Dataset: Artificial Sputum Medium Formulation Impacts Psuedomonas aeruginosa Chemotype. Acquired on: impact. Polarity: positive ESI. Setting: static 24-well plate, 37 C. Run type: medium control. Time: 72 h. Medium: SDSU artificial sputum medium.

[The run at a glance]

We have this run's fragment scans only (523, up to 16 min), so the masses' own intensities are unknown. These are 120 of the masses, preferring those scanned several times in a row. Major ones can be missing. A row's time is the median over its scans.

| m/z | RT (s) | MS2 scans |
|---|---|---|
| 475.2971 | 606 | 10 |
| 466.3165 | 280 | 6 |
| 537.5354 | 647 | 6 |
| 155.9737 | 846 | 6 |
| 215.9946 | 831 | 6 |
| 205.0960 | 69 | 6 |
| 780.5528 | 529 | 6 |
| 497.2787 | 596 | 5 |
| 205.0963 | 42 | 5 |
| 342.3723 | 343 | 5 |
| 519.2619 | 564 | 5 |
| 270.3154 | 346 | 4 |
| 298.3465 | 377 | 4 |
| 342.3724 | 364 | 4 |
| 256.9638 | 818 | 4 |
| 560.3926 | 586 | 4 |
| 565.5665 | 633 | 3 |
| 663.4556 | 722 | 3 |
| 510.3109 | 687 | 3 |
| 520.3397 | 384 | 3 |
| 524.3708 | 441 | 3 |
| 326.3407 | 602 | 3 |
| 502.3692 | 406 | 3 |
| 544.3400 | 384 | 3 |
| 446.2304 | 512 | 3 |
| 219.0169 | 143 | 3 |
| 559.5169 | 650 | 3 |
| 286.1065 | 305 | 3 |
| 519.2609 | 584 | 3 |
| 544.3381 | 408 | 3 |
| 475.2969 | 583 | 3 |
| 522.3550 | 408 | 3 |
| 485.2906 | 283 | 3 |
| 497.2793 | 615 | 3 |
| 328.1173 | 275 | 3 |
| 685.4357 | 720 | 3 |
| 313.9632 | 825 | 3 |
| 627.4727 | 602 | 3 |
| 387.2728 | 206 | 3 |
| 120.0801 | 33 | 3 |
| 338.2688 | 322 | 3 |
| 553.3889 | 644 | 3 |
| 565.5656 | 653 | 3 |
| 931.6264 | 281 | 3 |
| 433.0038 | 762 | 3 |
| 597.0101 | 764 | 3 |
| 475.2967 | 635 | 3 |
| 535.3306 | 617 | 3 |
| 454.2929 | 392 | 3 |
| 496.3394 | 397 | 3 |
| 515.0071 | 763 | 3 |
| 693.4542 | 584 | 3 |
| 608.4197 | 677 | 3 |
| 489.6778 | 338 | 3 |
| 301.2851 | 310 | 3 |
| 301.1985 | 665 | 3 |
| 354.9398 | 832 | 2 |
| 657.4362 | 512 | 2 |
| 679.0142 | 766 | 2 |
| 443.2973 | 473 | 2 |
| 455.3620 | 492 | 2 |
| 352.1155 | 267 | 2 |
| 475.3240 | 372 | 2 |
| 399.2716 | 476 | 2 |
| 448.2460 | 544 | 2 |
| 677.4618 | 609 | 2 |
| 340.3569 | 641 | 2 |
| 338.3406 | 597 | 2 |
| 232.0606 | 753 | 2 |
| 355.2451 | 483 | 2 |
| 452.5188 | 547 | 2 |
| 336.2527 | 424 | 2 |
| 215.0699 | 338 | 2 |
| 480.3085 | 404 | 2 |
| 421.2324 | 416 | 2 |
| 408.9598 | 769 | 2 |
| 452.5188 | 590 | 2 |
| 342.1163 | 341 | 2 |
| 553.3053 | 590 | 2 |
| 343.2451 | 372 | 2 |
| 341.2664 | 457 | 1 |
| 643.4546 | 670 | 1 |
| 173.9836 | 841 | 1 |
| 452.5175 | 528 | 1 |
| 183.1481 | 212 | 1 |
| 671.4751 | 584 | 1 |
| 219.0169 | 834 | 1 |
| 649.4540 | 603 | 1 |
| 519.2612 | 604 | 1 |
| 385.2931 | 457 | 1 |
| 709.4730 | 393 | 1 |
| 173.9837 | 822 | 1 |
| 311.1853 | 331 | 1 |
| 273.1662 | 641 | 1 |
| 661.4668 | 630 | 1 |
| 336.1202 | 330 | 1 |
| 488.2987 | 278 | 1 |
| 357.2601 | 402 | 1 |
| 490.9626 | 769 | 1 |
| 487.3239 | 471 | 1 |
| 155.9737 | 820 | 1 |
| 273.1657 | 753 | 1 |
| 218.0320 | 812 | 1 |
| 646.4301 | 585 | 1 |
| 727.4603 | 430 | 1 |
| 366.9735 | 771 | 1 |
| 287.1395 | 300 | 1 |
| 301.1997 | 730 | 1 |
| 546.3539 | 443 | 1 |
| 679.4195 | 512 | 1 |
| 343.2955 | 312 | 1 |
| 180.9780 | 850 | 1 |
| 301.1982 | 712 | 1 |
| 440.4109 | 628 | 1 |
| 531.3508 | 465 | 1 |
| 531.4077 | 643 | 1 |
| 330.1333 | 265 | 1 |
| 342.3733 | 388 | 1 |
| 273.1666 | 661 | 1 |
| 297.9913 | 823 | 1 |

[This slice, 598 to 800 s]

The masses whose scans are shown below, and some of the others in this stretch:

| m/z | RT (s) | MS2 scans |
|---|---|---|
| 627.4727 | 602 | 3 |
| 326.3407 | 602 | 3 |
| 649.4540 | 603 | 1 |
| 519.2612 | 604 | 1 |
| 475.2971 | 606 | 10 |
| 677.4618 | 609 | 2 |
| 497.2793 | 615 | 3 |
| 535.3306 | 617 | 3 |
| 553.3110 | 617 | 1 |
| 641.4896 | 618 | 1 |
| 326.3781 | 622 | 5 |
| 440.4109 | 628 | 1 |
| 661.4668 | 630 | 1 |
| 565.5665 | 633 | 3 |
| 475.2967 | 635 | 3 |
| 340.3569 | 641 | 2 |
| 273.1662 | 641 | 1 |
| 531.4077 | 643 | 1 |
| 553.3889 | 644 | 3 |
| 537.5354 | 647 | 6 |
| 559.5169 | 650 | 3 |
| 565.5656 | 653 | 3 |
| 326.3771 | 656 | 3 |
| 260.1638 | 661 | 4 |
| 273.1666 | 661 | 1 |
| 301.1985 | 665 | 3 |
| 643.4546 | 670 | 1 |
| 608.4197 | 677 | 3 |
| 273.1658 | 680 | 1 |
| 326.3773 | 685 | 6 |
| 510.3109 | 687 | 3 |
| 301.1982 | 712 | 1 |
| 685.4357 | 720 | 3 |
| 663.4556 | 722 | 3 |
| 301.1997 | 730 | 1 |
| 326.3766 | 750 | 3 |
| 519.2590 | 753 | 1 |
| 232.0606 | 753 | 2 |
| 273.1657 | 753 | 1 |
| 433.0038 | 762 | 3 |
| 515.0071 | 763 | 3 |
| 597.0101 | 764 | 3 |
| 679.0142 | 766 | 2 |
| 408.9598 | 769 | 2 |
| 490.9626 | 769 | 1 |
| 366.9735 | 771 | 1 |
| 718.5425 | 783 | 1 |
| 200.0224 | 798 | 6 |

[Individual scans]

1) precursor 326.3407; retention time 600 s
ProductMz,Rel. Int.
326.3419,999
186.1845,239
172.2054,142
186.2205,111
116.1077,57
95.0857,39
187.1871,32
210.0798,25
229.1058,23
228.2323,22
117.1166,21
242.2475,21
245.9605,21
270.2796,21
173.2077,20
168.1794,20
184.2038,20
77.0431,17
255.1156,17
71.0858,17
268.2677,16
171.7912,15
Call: C21H44NO+; most likely C21H43NO as [M+H]+. No structure assigned. Estimated probability 0.89.
Annotated peaks:
- 326.3419: C21H44NO+ precursor
- 270.2796: C17H36NO+ loss of C4H8
- 242.2475: C15H32NO+ loss of C6H12
- 228.2323: C14H30NO+ loss of C7H14
- 186.2205: C12H28N+
- 186.1845: C11H24NO+
- 172.2054: C11H26N+
- 116.1077: C6H14NO+
- 95.0857: C7H11+
- 71.0858: C5H11+
Structure candidates for C21H43NO [M+H]+, most likely first:
- N-decyl-N-methyldecanamide, CCCCCCCCCCN(C)C(=O)CCCCCCCCC: 0.49
- N-decylundecanamide, CCCCCCCCCCNC(=O)CCCCCCCCCC: 0.19
- something else: 0.32

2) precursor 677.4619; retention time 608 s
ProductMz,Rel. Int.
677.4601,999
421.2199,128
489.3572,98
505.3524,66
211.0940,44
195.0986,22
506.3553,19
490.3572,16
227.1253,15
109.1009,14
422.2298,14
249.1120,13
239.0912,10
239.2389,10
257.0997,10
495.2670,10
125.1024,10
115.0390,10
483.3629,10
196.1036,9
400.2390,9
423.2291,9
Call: Best ion formula, uncertain: C37H66NaO9+.
Annotated peaks:
- 677.4601: C37H66NaO9+ precursor
- 483.3629: C26H52NaO6+
- 421.2199: C21H34NaO7+
- 249.1120: C14H17O4+
- 239.0912: C12H15O5+
- 227.1253: C10H20NaO4+
- 211.0940: C9H16NaO4+
- 195.0986: C9H16NaO3+
- 115.0390: C5H7O3+
- 109.1009: C8H13+

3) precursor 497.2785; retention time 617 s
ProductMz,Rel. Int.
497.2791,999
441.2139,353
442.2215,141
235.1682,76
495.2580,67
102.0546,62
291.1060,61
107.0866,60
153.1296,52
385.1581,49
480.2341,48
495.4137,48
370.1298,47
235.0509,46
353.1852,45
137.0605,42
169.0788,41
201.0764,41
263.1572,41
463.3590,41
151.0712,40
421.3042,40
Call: Tentatively Cc1c(C)c(S(=O)(=O)NC(N)=NCCCC(N)C(=O)OC(C)(C)C)c(C)c2c1OC(C)(C)CC2 (C24H40N4O5S, [M+H]+). A better scan would help confirm this. Estimated probability 0.53.
Annotated peaks:
- 497.2791: C24H41N4O5S+ precursor
- 441.2139: C20H33N4O5S+ loss of C4H8
- 421.3042: C24H41N2O4+ loss of N2OS
- 263.1572: C15H23N2S+
- 235.1682: C15H23O2+
- 169.0788: C8H13N2S+
- 151.0712: C4H11N2O4+
- 137.0605: C8H9O2+
- 107.0866: C8H11+
- 102.0546: C4H8NO2+
Structure candidates for C24H40N4O5S [M+H]+, most likely first:
- Cc1c(C)c(S(=O)(=O)NC(N)=NCCCC(N)C(=O)OC(C)(C)C)c(C)c2c1OC(C)(C)CC2: 0.53
- something else: 0.47

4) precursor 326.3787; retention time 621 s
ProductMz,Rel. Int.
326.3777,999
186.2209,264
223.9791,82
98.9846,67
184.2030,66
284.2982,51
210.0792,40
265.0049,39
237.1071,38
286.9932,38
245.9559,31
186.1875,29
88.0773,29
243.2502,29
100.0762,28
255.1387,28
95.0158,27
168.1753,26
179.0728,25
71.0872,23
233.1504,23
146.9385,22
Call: Tentatively Didecyl-dimethylammonium, CCCCCCCCCC[N+](C)(C)CCCCCCCCCC or a related isomer (C22H48N, [M]+).

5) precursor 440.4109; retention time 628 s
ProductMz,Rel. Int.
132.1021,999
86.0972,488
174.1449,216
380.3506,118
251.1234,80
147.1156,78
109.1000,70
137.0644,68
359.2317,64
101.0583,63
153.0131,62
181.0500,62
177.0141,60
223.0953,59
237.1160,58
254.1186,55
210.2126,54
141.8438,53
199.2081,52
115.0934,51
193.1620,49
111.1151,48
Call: C27H54NO3+; most likely C27H53NO3 as [M+H]+. No structure assigned. A better scan would help confirm this. Estimated probability 0.76.
Annotated peaks:
- 380.3506: C24H46NO2+ loss of C3H8O
- 147.1156: C11H15+
- 132.1021: C6H14NO2+
- 109.1000: C8H13+
- 101.0583: C5H9O2+
- 86.0972: C5H12N+

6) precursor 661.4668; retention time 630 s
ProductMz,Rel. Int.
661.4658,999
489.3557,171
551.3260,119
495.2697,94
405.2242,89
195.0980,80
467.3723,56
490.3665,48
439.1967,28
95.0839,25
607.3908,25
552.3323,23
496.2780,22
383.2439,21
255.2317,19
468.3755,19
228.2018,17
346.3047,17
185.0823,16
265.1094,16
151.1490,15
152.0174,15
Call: Best ion formula, uncertain: C37H66NaO8+. A better scan would help confirm this. Estimated probability 0.77.
Annotated peaks:
- 661.4658: C37H66NaO8+ precursor
- 405.2242: C21H34NaO6+
- 383.2439: C21H35O6+
- 255.2317: C16H31O2+
- 195.0980: C9H16NaO3+
- 151.1490: C11H19+

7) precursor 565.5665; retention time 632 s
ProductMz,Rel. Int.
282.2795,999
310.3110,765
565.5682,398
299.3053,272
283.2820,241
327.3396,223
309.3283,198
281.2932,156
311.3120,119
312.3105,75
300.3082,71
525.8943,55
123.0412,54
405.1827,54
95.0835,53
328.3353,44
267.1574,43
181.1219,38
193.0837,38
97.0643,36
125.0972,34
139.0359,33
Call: Likely N-[2-(hexadecanoylamino)ethyl]octadecanamide, CCCCCCCCCCCCCCCCCC(=O)NCCNC(=O)CCCCCCCCCCCCCCC or a close isomer (C36H72N2O2, [M+H]+). Estimated probability 0.71.
Annotated peaks:
- 565.5682: C36H73N2O2+ precursor
- 310.3110: C20H40NO+
- 309.3283: C20H41N2+
- 299.3053: C18H39N2O+
- 282.2795: C18H36NO+
- 281.2932: C18H37N2+

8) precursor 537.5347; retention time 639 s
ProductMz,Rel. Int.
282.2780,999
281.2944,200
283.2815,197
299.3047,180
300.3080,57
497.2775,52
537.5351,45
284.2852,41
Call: Tentatively N-[2-(hexadecanoylamino)ethyl]hexadecanamide, CCCCCCCCCCCCCCCC(=O)NCCNC(=O)CCCCCCCCCCCCCCC or a related isomer (C34H68N2O2, [M+H]+). Estimated probability 0.67. Likely class: Fatty Acyls.
Annotated peaks:
- 537.5351: C34H69N2O2+ precursor
- 299.3047: C18H39N2O+
- 282.2780: C18H36NO+
- 281.2944: C18H37N2+

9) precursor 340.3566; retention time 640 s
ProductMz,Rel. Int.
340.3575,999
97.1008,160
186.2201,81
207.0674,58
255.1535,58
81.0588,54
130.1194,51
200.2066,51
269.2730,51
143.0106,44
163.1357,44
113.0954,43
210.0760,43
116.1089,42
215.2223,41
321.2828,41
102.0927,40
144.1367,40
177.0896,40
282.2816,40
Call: Best ion formula, uncertain: C22H46NO+.

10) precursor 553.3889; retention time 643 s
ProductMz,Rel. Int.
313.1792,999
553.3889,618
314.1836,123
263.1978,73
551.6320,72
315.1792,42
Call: C30H58NaO5S+; most likely C30H58O5S as [M+Na]+. No structure assigned. Estimated probability 0.71.
Annotated peaks:
- 553.3889: C30H58NaO5S+ precursor
- 313.1792: C15H30NaO3S+
- 263.1978: C15H28NaO2+
Structure candidates for C30H58O5S [M+Na]+, most likely first:
- Didodecyl 3,3'-sulphinylbispropionate, CCCCCCCCCCCCOC(=O)CC[S+]([O-])CCC(=O)OCCCCCCCCCCCC: 0.37
- something else: 0.63

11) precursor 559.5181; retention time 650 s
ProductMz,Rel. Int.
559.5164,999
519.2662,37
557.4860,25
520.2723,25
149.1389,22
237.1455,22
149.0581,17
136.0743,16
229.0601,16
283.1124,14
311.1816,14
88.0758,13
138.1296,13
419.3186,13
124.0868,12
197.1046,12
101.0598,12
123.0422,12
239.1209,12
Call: Comes out with scan 8, and together they fit one molecule, C34H68N2O2, as [M+H]+ there and [M+Na]+ here. That would make the ion C34H68N2NaO2+.

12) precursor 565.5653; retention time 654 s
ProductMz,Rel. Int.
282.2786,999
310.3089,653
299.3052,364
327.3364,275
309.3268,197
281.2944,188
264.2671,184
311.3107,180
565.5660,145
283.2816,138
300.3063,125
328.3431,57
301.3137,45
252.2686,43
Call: Likely N-[2-(hexadecanoylamino)ethyl]octadecanamide, CCCCCCCCCCCCCCCCCC(=O)NCCNC(=O)CCCCCCCCCCCCCCC or a close isomer (C36H72N2O2, [M+H]+). Estimated probability 0.71.
Annotated peaks:
- 565.5660: C36H73N2O2+ precursor
- 327.3364: C20H43N2O+
- 310.3089: C20H40NO+
- 309.3268: C20H41N2+
- 299.3052: C18H39N2O+
- 282.2786: C18H36NO+
- 281.2944: C18H37N2+
- 264.2671: C18H34N+
- 252.2686: C17H34N+

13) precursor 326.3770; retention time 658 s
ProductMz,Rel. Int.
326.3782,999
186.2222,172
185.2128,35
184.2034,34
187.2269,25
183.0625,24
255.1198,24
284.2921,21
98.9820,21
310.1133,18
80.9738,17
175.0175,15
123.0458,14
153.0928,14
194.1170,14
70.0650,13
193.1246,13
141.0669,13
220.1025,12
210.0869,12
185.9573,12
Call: Likely Didecyl-dimethylammonium, CCCCCCCCCC[N+](C)(C)CCCCCCCCCC or a close isomer (C22H48N, [M]+). Estimated probability 0.82.
Annotated peaks:
- 326.3782: C22H48N+ precursor
- 186.2222: C12H28N+
Structure candidates for C22H48N [M]+, most likely first:
- Didecyl-dimethylammonium, CCCCCCCCCC[N+](C)(C)CCCCCCCCCC: 0.34
- something else: 0.66

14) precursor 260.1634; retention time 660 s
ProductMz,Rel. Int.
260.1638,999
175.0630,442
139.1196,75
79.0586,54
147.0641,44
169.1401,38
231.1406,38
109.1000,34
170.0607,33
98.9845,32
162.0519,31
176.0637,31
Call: Tentatively 2-heptyl-3-hydroxy-4(1H)-Quinolone, CCCCCCCc1nc2ccccc2c(O)c1O (C16H21NO2, [M+H]+). Estimated probability 0.66.
Annotated peaks:
- 260.1638: C16H22NO2+ precursor
- 109.1000: C8H13+
Structure candidates for C16H21NO2 [M+H]+, most likely first:
- 2-heptyl-3-hydroxy-4(1H)-Quinolone, CCCCCCCc1nc2ccccc2c(O)c1O: 0.66
- something else: 0.34

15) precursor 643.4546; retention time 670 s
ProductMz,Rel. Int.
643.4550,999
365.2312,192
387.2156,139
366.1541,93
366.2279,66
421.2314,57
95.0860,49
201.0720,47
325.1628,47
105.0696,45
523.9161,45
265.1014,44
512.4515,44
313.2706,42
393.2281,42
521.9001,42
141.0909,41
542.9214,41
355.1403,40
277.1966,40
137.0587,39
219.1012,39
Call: No confident match or formula.

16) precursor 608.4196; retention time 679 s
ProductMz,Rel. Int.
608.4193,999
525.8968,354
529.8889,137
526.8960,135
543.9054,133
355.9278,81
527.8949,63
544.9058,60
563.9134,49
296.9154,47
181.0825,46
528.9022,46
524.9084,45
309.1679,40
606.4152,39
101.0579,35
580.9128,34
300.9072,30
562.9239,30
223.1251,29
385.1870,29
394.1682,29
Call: Best ion formula, uncertain: C36H60NNaO3P+. This ion alone may not settle the call.

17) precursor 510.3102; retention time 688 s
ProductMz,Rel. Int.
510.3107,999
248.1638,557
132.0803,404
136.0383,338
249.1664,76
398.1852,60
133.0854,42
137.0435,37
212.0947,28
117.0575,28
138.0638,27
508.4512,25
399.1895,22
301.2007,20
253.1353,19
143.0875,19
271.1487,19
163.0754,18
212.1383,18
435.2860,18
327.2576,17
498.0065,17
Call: Likely Cyasorb, CCCCCCCCOc1ccc(-c2nc(-c3ccc(C)cc3C)nc(-c3ccc(C)cc3C)n2)c(O)c1 (C33H39N3O2, [M+H]+). Estimated probability 0.79.
Annotated peaks:
- 510.3107: C33H40N3O2+ precursor
- 398.1852: C25H24N3O2+
- 248.1638: C15H22NO2+
- 136.0383: C7H6NO2+
- 132.0803: C9H10N+
Structure candidates for C33H39N3O2 [M+H]+, most likely first:
- Cyasorb, CCCCCCCCOc1ccc(-c2nc(-c3ccc(C)cc3C)nc(-c3ccc(C)cc3C)n2)c(O)c1: 0.79
- CCCCC(CC)COc1ccc(-c2nc(-c3ccc(C)cc3C)nc(-c3ccc(C)cc3C)n2)c(O)c1: 0.03
- something else: 0.18

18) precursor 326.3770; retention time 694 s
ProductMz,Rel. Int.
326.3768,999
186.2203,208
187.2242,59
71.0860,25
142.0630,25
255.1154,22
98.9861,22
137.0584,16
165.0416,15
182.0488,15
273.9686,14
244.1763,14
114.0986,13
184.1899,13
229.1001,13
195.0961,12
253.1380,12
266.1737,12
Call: Tentatively Didecyl-dimethylammonium, CCCCCCCCCC[N+](C)(C)CCCCCCCCCC or a related isomer (C22H48N, [M]+). A better scan would help confirm this. Estimated probability 0.58.
Annotated peaks:
- 326.3768: C22H48N+ precursor
- 186.2203: C12H28N+
- 71.0860: C5H11+

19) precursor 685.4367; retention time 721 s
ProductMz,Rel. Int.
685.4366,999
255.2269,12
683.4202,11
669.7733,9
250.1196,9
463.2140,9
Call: Ion formula C42H63NaO4P+; adduct and structure open. This ion alone may not settle the call.

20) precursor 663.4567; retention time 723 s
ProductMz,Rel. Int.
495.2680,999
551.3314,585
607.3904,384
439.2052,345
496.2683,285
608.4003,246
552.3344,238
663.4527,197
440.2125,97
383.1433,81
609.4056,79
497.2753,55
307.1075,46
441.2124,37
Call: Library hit: Tris(2,4-di-tert-butylphenyl)phosphate; C42H63O4P; [M+H]+; CC(C)(C)c1ccc(OP(=O)(Oc2ccc(C(C)(C)C)cc2C(C)(C)C)Oc2ccc(C(C)(C)C)cc2C(C)(C)C)c(C(C)(C)C)c1. No standard was run, so an isomer is possible.
Annotated peaks:
- 663.4527: C42H64O4P+ precursor
- 607.3904: C38H56O4P+ loss of C4H8
- 551.3314: C34H48O4P+
- 495.2680: C30H40O4P+
- 439.2052: C26H32O4P+

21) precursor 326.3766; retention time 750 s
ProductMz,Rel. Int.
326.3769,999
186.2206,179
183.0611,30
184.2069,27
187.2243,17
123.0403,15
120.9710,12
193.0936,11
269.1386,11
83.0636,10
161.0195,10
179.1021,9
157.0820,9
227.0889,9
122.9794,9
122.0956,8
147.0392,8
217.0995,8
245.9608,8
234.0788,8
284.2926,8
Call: C22H48N+; most likely C22H48N as [M]+. No structure assigned. Estimated probability 0.75.
Annotated peaks:
- 326.3769: C22H48N+ precursor
- 186.2206: C12H28N+
- 184.2069: C12H26N+

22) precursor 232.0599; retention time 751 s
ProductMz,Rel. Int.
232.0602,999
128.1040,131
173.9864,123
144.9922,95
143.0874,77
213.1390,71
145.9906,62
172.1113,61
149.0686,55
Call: Ion formula C7H15NNaO4S+; adduct and structure open. A better scan would help confirm this.

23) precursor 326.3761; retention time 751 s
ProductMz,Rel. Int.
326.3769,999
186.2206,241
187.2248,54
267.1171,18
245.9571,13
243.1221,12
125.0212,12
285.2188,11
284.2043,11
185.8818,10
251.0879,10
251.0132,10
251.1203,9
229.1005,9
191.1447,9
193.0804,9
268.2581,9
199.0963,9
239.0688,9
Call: Tentatively Didecyl-dimethylammonium, CCCCCCCCCC[N+](C)(C)CCCCCCCCCC or a related isomer (C22H48N, [M]+). Estimated probability 0.53. Likely class: Organonitrogen compounds. A better scan would help confirm this.
Annotated peaks:
- 326.3769: C22H48N+ precursor
- 186.2206: C12H28N+
Structure candidates for C22H48N [M]+, most likely first:
- Didecyl-dimethylammonium, CCCCCCCCCC[N+](C)(C)CCCCCCCCCC: 0.30
- something else: 0.70

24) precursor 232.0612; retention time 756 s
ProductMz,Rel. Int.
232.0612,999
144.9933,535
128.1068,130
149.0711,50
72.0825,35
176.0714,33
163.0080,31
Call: Likely 3[N-Morpholino]propane sulfonic acid, O=S(=O)(O)CCCN1CCOCC1 (C7H15NO4S, [M+Na]+). A better scan would help confirm this. Estimated probability 0.87.
Annotated peaks:
- 232.0612: C7H15NNaO4S+ precursor
- 144.9933: C3H6NaO3S+ loss of C4H9NO
- 128.1068: C7H14NO+ from *CCCN1CCOCC1
Structure candidates for C7H15NO4S [M+Na]+, most likely first:
- 3[N-Morpholino]propane sulfonic acid, O=S(=O)(O)CCCN1CCOCC1: 0.87
- something else: 0.13

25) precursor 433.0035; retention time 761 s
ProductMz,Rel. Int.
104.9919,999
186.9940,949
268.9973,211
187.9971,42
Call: Probably not a sample metabolite as such: salt cluster ion, C10H15O10Na6+. Estimated probability 0.87.

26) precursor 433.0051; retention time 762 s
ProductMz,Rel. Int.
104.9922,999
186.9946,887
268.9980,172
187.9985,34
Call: Probably not a sample metabolite as such: salt cluster ion, C10H15O10Na6+. Estimated probability 0.87.

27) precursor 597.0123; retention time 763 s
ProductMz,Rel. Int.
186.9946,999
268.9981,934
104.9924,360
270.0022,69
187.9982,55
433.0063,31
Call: Probably not a sample metabolite as such: salt cluster ion, C14H21O14Na8+. Estimated probability 0.94.

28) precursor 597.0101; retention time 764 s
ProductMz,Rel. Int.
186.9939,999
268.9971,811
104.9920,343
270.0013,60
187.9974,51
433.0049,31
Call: Probably not a sample metabolite as such: salt cluster ion, C14H21O14Na8+. Estimated probability 0.94.

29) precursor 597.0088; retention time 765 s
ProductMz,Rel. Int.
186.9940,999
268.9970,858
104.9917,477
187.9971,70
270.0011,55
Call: Probably not a sample metabolite as such: salt cluster ion, C14H21O14Na8+. Estimated probability 0.85.

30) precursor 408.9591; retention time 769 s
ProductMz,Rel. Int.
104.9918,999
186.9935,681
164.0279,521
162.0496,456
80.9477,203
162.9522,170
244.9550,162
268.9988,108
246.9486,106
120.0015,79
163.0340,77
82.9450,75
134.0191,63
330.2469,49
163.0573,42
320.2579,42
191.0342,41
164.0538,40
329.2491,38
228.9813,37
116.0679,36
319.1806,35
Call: Probably not a sample metabolite as such: salt cluster ion, C8H12O8ClNa6+. Estimated probability 0.94.

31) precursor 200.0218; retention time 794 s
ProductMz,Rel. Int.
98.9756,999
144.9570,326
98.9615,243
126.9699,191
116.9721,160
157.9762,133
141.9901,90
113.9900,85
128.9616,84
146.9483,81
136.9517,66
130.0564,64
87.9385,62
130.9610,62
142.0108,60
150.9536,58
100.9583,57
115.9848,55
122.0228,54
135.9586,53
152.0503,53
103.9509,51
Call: Reads as inorganic or metal-containing ion. Estimated probability 0.80.

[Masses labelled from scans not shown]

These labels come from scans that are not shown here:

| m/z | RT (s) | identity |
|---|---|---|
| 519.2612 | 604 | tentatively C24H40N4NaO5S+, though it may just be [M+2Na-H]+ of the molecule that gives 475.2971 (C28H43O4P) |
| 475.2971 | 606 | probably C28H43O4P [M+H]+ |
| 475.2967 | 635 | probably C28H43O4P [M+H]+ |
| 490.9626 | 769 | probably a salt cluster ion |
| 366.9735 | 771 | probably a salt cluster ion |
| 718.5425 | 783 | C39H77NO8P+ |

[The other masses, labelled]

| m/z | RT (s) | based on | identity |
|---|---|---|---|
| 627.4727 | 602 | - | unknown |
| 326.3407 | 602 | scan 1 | probably C21H43NO [M+H]+ |
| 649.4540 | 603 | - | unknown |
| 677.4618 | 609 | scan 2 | tentatively C37H66NaO9+ |
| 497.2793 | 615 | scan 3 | tentatively Cc1c(C)c(S(=O)(=O)NC(N)=NCCCC(N)C(=O)OC(C)(C)C)c(C)c2c1OC(C)(C)CC2, C24H40N4O5S [M+H]+ |
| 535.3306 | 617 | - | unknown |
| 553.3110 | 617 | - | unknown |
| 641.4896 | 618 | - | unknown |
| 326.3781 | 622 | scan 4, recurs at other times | tentatively Didecyl-dimethylammonium or an isomer, C22H48N [M]+, usually a lab contaminant (perhaps background, or a peak's tail) |
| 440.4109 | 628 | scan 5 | probably C27H53NO3 [M+H]+ |
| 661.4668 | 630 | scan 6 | tentatively C37H66NaO8+ |
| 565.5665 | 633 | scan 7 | likely N-[2-(hexadecanoylamino)ethyl]octadecanamide or an isomer, C36H72N2O2 [M+H]+, usually a lab contaminant |
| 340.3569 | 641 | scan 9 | tentatively C22H46NO+ |
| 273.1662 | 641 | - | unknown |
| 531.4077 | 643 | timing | probably [M+H]+ of the molecule that gives 553.3889 (C30H58O5S) |
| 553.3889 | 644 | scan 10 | probably C30H58O5S [M+Na]+ |
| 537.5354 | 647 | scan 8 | tentatively N-[2-(hexadecanoylamino)ethyl]hexadecanamide or an isomer, C34H68N2O2 [M+H]+, usually a lab contaminant |
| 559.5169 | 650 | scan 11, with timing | probably [M+Na]+ of the molecule that gives 537.5354 (tentatively N-[2-(hexadecanoylamino)ethyl]hexadecanamide or an isomer), usually a lab contaminant |
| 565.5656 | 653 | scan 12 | likely N-[2-(hexadecanoylamino)ethyl]octadecanamide or an isomer, C36H72N2O2 [M+H]+, usually a lab contaminant |
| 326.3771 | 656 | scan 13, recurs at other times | likely Didecyl-dimethylammonium or an isomer, C22H48N [M]+, usually a lab contaminant (perhaps background, or a peak's tail) |
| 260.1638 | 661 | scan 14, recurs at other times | tentatively 2-heptyl-3-hydroxy-4(1H)-Quinolone, C16H21NO2 [M+H]+ (perhaps background, or a peak's tail) |
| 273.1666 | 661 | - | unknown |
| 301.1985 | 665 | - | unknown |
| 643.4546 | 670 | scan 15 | unknown |
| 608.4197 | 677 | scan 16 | tentatively C36H60NNaO3P+ |
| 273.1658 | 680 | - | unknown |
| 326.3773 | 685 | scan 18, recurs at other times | tentatively Didecyl-dimethylammonium or an isomer, C22H48N [M]+, usually a lab contaminant (perhaps background, or a peak's tail) |
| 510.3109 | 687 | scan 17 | likely Cyasorb, C33H39N3O2 [M+H]+, usually a lab contaminant |
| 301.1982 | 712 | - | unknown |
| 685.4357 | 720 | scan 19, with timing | probably [M+Na]+ of the molecule that gives 663.4556 (putatively Tris(2,4-di-tert-butylphenyl)phosphate), usually a lab contaminant |
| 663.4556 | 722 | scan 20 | putatively Tris(2,4-di-tert-butylphenyl)phosphate, C42H63O4P [M+H]+, usually a lab contaminant |
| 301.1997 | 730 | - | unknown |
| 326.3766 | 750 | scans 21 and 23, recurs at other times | tentatively Didecyl-dimethylammonium or an isomer, C22H48N [M]+, usually a lab contaminant (perhaps background, or a peak's tail) |
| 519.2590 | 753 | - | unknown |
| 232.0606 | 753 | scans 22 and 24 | likely 3[N-Morpholino]propane sulfonic acid, C7H15NO4S [M+Na]+, usually a lab contaminant |
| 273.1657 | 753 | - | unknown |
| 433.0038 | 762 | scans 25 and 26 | probably a salt cluster ion |
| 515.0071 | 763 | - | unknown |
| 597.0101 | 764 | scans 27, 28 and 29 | probably a salt cluster ion |
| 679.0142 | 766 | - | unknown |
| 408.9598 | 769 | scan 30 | probably a salt cluster ion |
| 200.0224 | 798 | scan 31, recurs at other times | probably an inorganic or metal-containing ion (perhaps background, or a peak's tail) |

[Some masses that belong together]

- At 644 s, 2 masses probably come from one molecule, C30H58O5S: 553.3889 [M+Na]+ and 531.4077 [M+H]+.
- At 647 s, 2 masses probably come from one molecule, tentatively N-[2-(hexadecanoylamino)ethyl]hexadecanamide or an isomer (C34H68N2O2), usually a lab contaminant: 537.5354 [M+H]+ and 559.5169 [M+Na]+.
- At 722 s, 2 masses probably come from one molecule, putatively Tris(2,4-di-tert-butylphenyl)phosphate (C42H63O4P), usually a lab contaminant: 663.4556 [M+H]+ and 685.4357 [M+Na]+.